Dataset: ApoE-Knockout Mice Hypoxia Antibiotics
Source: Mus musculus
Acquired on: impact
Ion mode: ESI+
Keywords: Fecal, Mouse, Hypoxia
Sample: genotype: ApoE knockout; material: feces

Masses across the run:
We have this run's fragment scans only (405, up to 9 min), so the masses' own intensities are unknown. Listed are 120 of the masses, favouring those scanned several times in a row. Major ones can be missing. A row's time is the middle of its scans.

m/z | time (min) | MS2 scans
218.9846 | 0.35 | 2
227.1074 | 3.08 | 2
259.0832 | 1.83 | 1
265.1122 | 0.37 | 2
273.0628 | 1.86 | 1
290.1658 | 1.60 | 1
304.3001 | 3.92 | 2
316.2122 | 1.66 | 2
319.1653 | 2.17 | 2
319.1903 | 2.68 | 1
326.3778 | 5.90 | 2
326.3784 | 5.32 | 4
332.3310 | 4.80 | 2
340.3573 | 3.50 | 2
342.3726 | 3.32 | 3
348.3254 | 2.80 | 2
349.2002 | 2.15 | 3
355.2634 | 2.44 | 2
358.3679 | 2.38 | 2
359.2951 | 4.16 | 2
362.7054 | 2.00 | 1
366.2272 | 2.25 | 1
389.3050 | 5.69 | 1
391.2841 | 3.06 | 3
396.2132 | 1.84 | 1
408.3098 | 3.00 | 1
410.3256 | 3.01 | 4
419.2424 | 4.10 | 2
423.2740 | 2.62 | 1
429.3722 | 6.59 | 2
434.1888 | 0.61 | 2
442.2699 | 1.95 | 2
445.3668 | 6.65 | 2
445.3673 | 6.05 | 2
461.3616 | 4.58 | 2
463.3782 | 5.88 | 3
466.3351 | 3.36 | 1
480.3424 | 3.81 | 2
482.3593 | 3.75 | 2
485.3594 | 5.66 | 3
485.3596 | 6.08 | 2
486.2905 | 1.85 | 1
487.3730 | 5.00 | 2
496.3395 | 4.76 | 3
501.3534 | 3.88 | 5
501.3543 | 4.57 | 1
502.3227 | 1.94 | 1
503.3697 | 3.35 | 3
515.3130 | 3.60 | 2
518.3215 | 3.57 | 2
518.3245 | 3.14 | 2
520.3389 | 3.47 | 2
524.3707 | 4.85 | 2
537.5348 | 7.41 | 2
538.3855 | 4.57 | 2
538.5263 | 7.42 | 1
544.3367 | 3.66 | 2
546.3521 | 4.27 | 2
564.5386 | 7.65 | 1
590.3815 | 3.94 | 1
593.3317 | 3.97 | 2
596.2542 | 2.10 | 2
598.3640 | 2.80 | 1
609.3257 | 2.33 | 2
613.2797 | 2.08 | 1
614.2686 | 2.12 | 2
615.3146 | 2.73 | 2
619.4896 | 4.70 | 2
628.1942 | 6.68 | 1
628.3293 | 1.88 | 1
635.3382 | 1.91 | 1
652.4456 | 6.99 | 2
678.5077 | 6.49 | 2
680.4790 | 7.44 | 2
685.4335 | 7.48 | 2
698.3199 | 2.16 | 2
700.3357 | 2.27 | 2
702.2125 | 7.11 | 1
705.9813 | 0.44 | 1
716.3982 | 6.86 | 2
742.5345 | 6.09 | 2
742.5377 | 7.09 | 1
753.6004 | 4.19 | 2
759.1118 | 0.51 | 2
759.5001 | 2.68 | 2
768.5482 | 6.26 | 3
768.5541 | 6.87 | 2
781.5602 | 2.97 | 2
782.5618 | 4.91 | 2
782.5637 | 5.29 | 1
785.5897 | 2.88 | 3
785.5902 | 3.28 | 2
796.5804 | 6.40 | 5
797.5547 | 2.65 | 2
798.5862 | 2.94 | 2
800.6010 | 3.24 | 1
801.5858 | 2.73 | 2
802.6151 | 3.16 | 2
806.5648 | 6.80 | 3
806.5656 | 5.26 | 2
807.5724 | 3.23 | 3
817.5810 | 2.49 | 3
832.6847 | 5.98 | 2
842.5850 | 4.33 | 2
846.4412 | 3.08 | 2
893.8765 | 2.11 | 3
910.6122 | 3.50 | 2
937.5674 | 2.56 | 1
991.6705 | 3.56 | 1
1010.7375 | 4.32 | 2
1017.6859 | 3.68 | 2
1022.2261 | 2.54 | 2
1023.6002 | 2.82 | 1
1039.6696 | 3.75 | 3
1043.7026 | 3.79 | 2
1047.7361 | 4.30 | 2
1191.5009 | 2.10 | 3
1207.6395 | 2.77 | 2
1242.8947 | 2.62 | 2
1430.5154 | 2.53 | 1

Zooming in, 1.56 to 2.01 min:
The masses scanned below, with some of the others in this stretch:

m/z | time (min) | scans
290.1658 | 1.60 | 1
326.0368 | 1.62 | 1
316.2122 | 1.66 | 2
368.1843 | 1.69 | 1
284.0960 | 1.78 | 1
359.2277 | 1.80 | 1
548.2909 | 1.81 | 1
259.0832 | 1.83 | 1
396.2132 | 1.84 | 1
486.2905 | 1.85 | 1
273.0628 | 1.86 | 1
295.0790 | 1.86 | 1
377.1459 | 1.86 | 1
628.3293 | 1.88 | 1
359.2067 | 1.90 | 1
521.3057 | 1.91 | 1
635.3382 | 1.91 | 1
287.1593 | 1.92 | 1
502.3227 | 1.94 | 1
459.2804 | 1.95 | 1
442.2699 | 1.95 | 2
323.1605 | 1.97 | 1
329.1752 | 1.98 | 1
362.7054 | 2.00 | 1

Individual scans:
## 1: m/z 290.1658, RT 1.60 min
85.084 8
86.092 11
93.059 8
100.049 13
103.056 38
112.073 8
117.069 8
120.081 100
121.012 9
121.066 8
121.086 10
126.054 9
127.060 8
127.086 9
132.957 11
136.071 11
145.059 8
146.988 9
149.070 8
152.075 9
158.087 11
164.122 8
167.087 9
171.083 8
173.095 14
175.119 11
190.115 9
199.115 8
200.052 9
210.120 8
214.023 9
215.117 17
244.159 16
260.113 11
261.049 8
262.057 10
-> Ranked ion formulas (unconfirmed): C16H21FN3O+, score 0.79. Top candidate: [M+H]+ of C16H20FN3O. Under C16H21FN3O+: fragments: 215.117 C13H15N2O+, 127.086 C6H11N2O+, 120.081 C8H10N+, 103.056 C5H8FO+.

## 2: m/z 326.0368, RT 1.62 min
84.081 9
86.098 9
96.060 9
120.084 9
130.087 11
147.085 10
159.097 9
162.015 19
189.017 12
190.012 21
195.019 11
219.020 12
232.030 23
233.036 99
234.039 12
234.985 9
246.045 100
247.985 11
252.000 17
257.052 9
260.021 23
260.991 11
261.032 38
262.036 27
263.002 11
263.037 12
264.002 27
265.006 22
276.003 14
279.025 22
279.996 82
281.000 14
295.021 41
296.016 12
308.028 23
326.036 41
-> [M+H]+ of C11H11N5O3S2, probably Urothion, CSc1c(C(O)CO)sc2nc3nc(N)[nH]c(=O)c3nc12.
Peaks:
- 219.020 C8H5N5OS+•
- 232.030 C9H6N5OS+ (loss of C2H6O2S)
- 233.036 C9H7N5OS+•
- 246.045 C10H8N5OS+ (loss of CH4O2S)
- 252.000 C8H6N5OS2+ (loss of C3H6O2)
- 261.032 C10H7N5O2S+•
- 264.002 C9H6N5OS2+ (*c1sc2nc3nc(N)[nH]c(=O)c3nc2c1SC)
- 276.003 C10H6N5OS2+
- 279.025 C10H9N5OS2+•
- 279.996 C9H6N5O2S2+ (loss of C2H6O)
- 295.021 C10H9N5O2S2+•
- 308.028 C11H10N5O2S2+ (loss of H2O)
- 326.036 C11H12N5O3S2+ precursor
Chance of each structure for C11H11N5O3S2 [M+H]+:
- 0.75 Urothion, CSc1c(C(O)CO)sc2nc3nc(N)[nH]c(=O)c3nc12
- 0.25 other

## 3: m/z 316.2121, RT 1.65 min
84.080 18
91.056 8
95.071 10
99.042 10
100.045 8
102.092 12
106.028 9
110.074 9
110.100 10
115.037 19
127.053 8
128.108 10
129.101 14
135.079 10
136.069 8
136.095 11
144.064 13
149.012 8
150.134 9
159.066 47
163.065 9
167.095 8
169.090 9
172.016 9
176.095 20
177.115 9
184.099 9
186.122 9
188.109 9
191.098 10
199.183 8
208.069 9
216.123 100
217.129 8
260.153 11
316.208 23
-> Ion formula probably C16H30NO5+.
Peaks:
- 84.080 C5H10N+
- 102.092 C5H12NO+
- 106.028 C6H4NO+
- 128.108 C7H14NO+
- 159.066 C7H11O4+
- 216.123 C10H18NO4+
Chance of each structure for C16H29NO5 [M+H]+:
- 0.23 COC(=O)CCC(=O)OCCN1C(C)(C)CC(O)CC1(C)C
- 0.12 C=C(CC(=O)OC)OOCCN1C(C)(C)CC(O)CC1(C)C
- 0.04 COC(=O)CCC(=O)OCCN1C(C)(C)CCC(O)C1(C)C
- 0.61 other

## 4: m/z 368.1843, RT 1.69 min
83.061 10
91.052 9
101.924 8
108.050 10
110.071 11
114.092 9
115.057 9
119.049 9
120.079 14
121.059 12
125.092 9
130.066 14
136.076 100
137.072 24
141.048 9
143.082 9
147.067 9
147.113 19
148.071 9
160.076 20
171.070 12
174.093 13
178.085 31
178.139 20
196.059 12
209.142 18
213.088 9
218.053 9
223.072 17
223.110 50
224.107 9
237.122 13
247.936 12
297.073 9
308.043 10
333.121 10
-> Ion formula probably C22H26NO4+.

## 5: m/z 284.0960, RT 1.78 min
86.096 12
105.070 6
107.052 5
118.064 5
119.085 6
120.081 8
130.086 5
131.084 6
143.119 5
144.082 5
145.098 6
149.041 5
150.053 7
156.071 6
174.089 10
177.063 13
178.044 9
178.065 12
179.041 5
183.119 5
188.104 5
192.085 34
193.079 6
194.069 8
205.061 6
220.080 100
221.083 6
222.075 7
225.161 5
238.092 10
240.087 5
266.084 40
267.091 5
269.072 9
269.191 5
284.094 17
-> Likely formula C13H17NO4S ([M+H]+, ion C13H18NO4S+).
Peaks:
- 86.096 C5H12N+
- 105.070 C8H9+
- 120.081 C8H10N+
- 130.086 C6H12NO2+
- 144.082 C10H10N+
- 178.065 C13H8N+
- 192.085 C11H14NS+ (loss of C2H4O4)
- 220.080 C12H14NOS+ (loss of CH2O2 + H2O)
- 222.075 C11H12NO4+ (loss of C2H6S)
- 266.084 C13H16NO3S+ (loss of H2O)
- 284.094 C13H18NO4S+ precursor

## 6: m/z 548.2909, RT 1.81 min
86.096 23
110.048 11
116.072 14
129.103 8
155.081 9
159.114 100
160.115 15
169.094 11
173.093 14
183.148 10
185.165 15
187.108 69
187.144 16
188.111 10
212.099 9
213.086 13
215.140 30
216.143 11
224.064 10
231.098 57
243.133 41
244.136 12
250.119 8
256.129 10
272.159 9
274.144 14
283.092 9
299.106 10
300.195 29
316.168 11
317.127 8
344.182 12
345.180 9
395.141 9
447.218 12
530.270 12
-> Likely formula C23H41N5O10 ([M+H]+, ion C23H42N5O10+). A better scan would help confirm this.
Peaks:
- 86.096 C5H12N+
- 110.048 C5H6N2O+•
- 129.103 C6H13N2O+
- 155.081 C7H11N2O2+
- 159.114 C7H15N2O2+
- 173.093 C7H13N2O3+
- 185.165 C10H21N2O+
- 187.108 C8H15N2O3+
- 187.144 C9H19N2O2+
- 215.140 C10H19N2O3+
- 231.098 C9H15N2O5+
- 250.119 C12H16N3O3+
- 256.129 C11H18N3O4+
- 274.144 C16H20NO3+
- 283.092 C12H15N2O6+
- 344.182 C15H26N3O6+
- 395.141 C13H23N4O10+
Chance of each structure for C23H41N5O10 [M+H]+:
- 0.11 CC(C)CC(NC(=O)C(NC(=O)C(N)CO)C(C)C)C(=O)NC(CCC(=O)O)C(=O)NC(C(=O)O)C(C)O (in silico)
- 0.89 other

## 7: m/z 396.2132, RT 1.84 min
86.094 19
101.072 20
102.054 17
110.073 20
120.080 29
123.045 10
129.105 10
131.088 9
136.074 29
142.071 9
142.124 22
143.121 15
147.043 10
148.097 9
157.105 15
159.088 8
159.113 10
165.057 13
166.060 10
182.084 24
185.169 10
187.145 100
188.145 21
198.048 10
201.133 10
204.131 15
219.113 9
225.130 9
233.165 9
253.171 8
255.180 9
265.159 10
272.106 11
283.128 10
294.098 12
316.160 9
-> Likely formula C19H29N3O6 ([M+H]+, ion C19H30N3O6+). A better scan would help confirm this.
Peaks:
- 101.072 C4H9N2O+
- 120.080 C8H10N+
- 123.045 C7H7O2+
- 148.097 C6H14NO3+
- 159.113 C7H15N2O2+
- 165.057 C12H7N+•
- 182.084 C12H10N2+•
- 187.145 C9H19N2O2+
- 188.145 C13H18N+
- 219.113 C12H15N2O2+
- 233.165 C14H21N2O+
- 253.171 C17H21N2+
- 272.106 C16H16O4+•
- 283.128 C13H19N2O5+
- 294.098 C14H16NO6+
Chance of each structure for C19H29N3O6 [M+H]+:
- 0.17 Thr-Ile-Tyr, CCC(C)C(NC(=O)C(N)C(C)O)C(=O)NC(Cc1ccc(O)cc1)C(=O)O
- 0.14 Thr-Leu-Tyr, CC(C)CC(NC(=O)C(N)C(C)O)C(=O)NC(Cc1ccc(O)cc1)C(=O)O
- 0.04 Leu-Thr-Tyr, CC(C)CC(N)C(=O)NC(C(=O)NC(Cc1ccc(O)cc1)C(=O)O)C(C)O
- 0.65 other

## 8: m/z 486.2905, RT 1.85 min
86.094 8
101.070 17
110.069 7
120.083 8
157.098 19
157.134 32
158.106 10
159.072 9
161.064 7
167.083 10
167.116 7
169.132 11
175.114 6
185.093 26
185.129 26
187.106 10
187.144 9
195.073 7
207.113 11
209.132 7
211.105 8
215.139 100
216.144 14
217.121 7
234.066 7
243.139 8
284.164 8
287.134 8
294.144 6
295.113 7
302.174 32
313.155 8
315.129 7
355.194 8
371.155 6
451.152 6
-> Likely formula C22H39N5O7 ([M+H]+, ion C22H40N5O7+). Class: Polypeptides. A better scan would help confirm this.
Peaks:
- 157.098 C7H13N2O2+
- 157.134 C8H17N2O+
- 185.093 C8H13N2O3+
- 185.129 C9H17N2O2+
- 187.144 C9H19N2O2+
- 195.073 C4H11N4O5+
- 207.113 C11H15N2O2+
- 209.132 C16H17+
- 211.105 C5H15N4O5+
- 215.139 C10H19N2O3+
- 234.066 C14H8N3O+
- 243.139 C16H19O2+
- 287.134 C11H19N4O5+
- 294.144 C14H20N3O4+
- 315.129 C12H19N4O6+
- 371.155 C15H23N4O7+
Chance of each structure for C22H39N5O7 [M+H]+:
- 0.08 CC(C)CC(N)C(=O)NC(C)C(=O)NC(CO)C(=O)N1CCCC1C(=O)NC(C(=O)O)C(C)C (in silico)
- 0.03 CC(C)CC(NC(=O)C(C)N)C(=O)NC(CO)C(=O)N1CCCC1C(=O)NC(C(=O)O)C(C)C (in silico)
- 0.89 other

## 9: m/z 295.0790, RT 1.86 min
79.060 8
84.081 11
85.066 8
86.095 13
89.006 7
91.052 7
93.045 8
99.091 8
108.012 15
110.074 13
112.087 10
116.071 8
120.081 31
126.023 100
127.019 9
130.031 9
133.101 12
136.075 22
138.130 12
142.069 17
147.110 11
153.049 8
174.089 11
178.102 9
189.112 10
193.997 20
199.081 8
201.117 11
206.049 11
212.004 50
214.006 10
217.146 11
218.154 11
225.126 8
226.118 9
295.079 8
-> Likely formula C10H18N2O4S2 ([M+H]+, ion C10H19N2O4S2+). A better scan would help confirm this.
Peaks:
- 84.081 C5H10N+
- 89.006 C3H5OS+
- 93.045 C5H5N2+
- 99.091 C5H11N2+
- 108.012 C2H6NO2S+
- 116.071 C5H10NO2+
- 120.081 C8H10N+
- 126.023 C2H8NO3S+
- 133.101 C10H13+
- 142.069 C7H12NS+
- 153.049 C7H9N2S+
- 189.112 C9H17O4+
- 193.997 C8H6N2S2+•
- 206.049 C7H12NO4S+ (loss of C3H7NS)
- 212.004 C5H10NO4S2+ (loss of C5H9N)
- 295.079 C10H19N2O4S2+ precursor
Chance of each structure for C10H18N2O4S2 [M+H]+:
- 0.30 CCC(C)C1=NC(C(=O)NCCS(=O)(=O)O)CS1
- 0.70 other

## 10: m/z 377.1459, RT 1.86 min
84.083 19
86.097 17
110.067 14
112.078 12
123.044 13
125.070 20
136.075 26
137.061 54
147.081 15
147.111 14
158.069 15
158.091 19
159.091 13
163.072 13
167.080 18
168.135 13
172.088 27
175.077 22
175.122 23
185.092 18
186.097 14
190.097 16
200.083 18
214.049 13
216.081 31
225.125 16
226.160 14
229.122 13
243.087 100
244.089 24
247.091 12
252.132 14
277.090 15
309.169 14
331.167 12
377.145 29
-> [M+H]+ of C17H20N4O6; best candidate, uncertain: Riboflavin, Cc1cc2nc3c(=O)[nH]c(=O)nc-3n(CC(O)C(O)C(O)CO)c2cc1C.
Peaks:
- 86.097 C5H12N+
- 123.044 C7H7O2+
- 125.070 C6H9N2O+
- 136.075 C8H10NO+
- 147.081 C10H11O+
- 163.072 C5H11N2O4+
- 172.088 C10H10N3+
- 185.092 C8H13N2O3+
- 190.097 C10H12N3O+
- 200.083 C11H10N3O+
- 216.081 C16H10N+
- 225.125 C11H17N2O3+
- 226.160 C16H20N+
- 377.145 C17H21N4O6+ precursor
Chance of each structure for C17H20N4O6 [M+H]+:
- 0.58 Riboflavin, Cc1cc2nc3c(=O)[nH]c(=O)nc-3n(CC(O)C(O)C(O)CO)c2cc1C
- 0.07 Cc1ccc2c(nc3c(=O)[nH]c(=O)nc-3n2CC(O)C(O)C(O)CO)c1C
- 0.35 other

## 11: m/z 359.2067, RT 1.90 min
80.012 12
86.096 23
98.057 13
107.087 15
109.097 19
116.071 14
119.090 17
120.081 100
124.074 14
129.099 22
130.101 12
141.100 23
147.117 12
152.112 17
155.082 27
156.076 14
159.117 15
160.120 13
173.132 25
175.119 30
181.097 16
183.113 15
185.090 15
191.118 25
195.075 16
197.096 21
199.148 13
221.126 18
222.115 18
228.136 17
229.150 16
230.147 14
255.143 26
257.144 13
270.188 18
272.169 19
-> Low-mass fragments fit 159.117 C12H15+, 156.076 C6H10N3O2+, 147.117 C11H15+, 120.081 C8H10N+, 116.071 C5H10NO2+, 107.087 C8H11+, 86.096 C5H12N+.

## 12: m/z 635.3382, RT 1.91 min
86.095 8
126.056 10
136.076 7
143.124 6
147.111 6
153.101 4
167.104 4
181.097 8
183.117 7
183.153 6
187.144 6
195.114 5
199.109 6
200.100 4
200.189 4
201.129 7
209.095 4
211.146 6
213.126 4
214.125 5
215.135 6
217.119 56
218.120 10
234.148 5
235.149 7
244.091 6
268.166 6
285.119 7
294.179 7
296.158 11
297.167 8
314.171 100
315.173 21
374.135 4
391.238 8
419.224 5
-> Likely formula C30H46N6O9 ([M+H]+, ion C30H47N6O9+).
Peaks:
- 126.056 C6H8NO2+
- 136.076 C8H10NO+
- 167.104 C6H11N6+
- 181.097 C9H13N2O2+
- 183.117 C14H15+
- 187.144 C9H19N2O2+
- 195.114 C10H15N2O2+
- 199.109 C9H15N2O3+
- 201.129 C14H17O+
- 235.149 C18H19+
- 268.166 C13H22N3O3+
- 296.158 C9H22N5O6+
- 314.171 C14H24N3O5+
- 374.135 C18H20N3O6+
- 391.238 C25H31N2O2+
Chance of each structure for C30H46N6O9 [M+H]+:
- 0.13 CC(C)CC(NC(=O)C1CCCN1C(=O)C1CCC(=O)N1)C(=O)N1CCCC1C(=O)N1CCCC1C(=O)NC(C(=O)O)C(C)O (in silico)
- 0.03 CCC(C)C(NC(=O)C1CCCN1C(=O)C1CCC(=O)N1)C(=O)N1CCCC1C(=O)N1CCCC1C(=O)NC(C(=O)O)C(C)O (in silico)
- 0.84 other

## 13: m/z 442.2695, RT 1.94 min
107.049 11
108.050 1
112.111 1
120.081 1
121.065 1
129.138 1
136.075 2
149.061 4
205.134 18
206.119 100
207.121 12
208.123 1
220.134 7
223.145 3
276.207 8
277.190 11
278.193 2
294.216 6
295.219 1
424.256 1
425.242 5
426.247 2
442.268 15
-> Likely formula C25H35N3O4 ([M+H]+, ion C25H36N3O4+).
Peaks:
- 107.049 C7H7O+
- 205.134 C12H17N2O+
- 206.119 C12H16NO2+
- 220.134 C13H18NO2+
- 276.207 C16H26N3O+
- 277.190 C16H25N2O2+
- 294.216 C16H28N3O2+
- 425.242 C25H33N2O4+ (loss of NH3)
- 442.268 C25H36N3O4+ precursor
Chance of each structure for C25H35N3O4 [M+H]+:
- 0.11 NCCCCN(CCCNC(=O)CCc1ccc(O)cc1)C(=O)CCc1ccc(O)cc1 (in silico)
- 0.05 O=C(CCc1ccc(O)cc1)NCCCCNCCCNC(=O)CCc1ccc(O)cc1 (in silico)
- 0.84 other

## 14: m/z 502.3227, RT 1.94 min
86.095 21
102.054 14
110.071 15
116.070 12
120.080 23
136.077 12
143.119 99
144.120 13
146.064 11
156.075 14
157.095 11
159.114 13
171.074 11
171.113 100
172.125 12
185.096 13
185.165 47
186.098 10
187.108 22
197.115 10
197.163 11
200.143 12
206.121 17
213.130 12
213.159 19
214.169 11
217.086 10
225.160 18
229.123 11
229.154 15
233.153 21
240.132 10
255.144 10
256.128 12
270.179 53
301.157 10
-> Ion formula probably C23H44N5O7+. A better scan would help confirm this.
Peaks:
- 102.054 C4H8NO2+
- 110.071 C5H8N3+
- 143.119 C7H15N2O+
- 171.113 C8H15N2O2+
- 172.125 C13H16+•
- 185.096 C13H13O+
- 185.165 C10H21N2O+
- 187.108 C8H15N2O3+
- 197.115 C6H17N2O5+
- 200.143 C14H18N+
- 217.086 C13H13O3+
- 225.160 C12H21N2O2+
- 229.123 C15H17O2+
- 240.132 C6H18N5O5+
- 255.144 C10H23O7+
- 256.128 C11H18N3O4+
- 270.179 C8H24N5O5+

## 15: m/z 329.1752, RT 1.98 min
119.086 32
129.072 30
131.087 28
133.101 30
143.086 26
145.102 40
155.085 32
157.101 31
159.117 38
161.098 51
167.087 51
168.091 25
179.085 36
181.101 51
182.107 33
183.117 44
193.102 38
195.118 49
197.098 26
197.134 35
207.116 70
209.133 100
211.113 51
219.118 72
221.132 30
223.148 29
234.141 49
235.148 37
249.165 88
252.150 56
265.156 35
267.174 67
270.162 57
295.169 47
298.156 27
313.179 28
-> Ion formula C20H25O4+; adduct and structure open. A better scan would help confirm this.
Peaks:
- 119.086 C9H11+
- 133.101 C10H13+
- 143.086 C11H11+
- 145.102 C11H13+
- 155.085 C12H11+
- 157.101 C12H13+
- 159.117 C12H15+
- 167.087 C13H11+
- 179.085 C14H11+
- 181.101 C14H13+
- 183.117 C14H15+
- 193.102 C15H13+
- 195.118 C15H15+
- 197.134 C15H17+
- 207.116 C16H15+
- 209.133 C16H17+
- 211.113 C15H15O+
- 219.118 C17H15+
- 221.132 C17H17+
- 223.148 C17H19+
- 234.141 C18H18+•
- 235.148 C18H19+ (loss of C2H6O4)
- 249.165 C19H21+ (loss of CH4O4)
- 252.150 C18H20O+•
- 267.174 C19H23O+ (loss of CH2O3)
- 270.162 C18H22O2+•
- 298.156 C19H22O3+•

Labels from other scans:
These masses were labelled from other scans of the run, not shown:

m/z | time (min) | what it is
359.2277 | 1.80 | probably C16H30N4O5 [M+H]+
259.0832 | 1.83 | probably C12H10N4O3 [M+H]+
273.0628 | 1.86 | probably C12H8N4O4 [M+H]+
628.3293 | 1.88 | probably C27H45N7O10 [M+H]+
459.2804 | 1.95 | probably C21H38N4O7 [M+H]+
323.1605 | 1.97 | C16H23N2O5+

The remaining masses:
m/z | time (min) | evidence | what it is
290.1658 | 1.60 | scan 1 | unknown
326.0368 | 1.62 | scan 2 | likely Urothion, C11H11N5O3S2 [M+H]+
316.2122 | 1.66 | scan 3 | tentatively C16H30NO5+
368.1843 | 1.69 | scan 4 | tentatively C22H26NO4+
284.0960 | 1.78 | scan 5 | probably C13H17NO4S [M+H]+
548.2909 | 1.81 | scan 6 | probably C23H41N5O10 [M+H]+
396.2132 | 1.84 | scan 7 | probably C19H29N3O6 [M+H]+
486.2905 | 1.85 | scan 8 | probably C22H39N5O7 [M+H]+
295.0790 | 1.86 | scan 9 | probably C10H18N2O4S2 [M+H]+
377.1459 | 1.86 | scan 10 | tentatively Riboflavin, C17H20N4O6 [M+H]+
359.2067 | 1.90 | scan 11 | unknown
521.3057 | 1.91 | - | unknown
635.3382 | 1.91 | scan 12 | probably C30H46N6O9 [M+H]+
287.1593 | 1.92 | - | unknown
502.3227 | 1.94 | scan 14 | tentatively C23H44N5O7+
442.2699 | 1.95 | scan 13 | probably C25H35N3O4 [M+H]+
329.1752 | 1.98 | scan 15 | probably C20H25O4+
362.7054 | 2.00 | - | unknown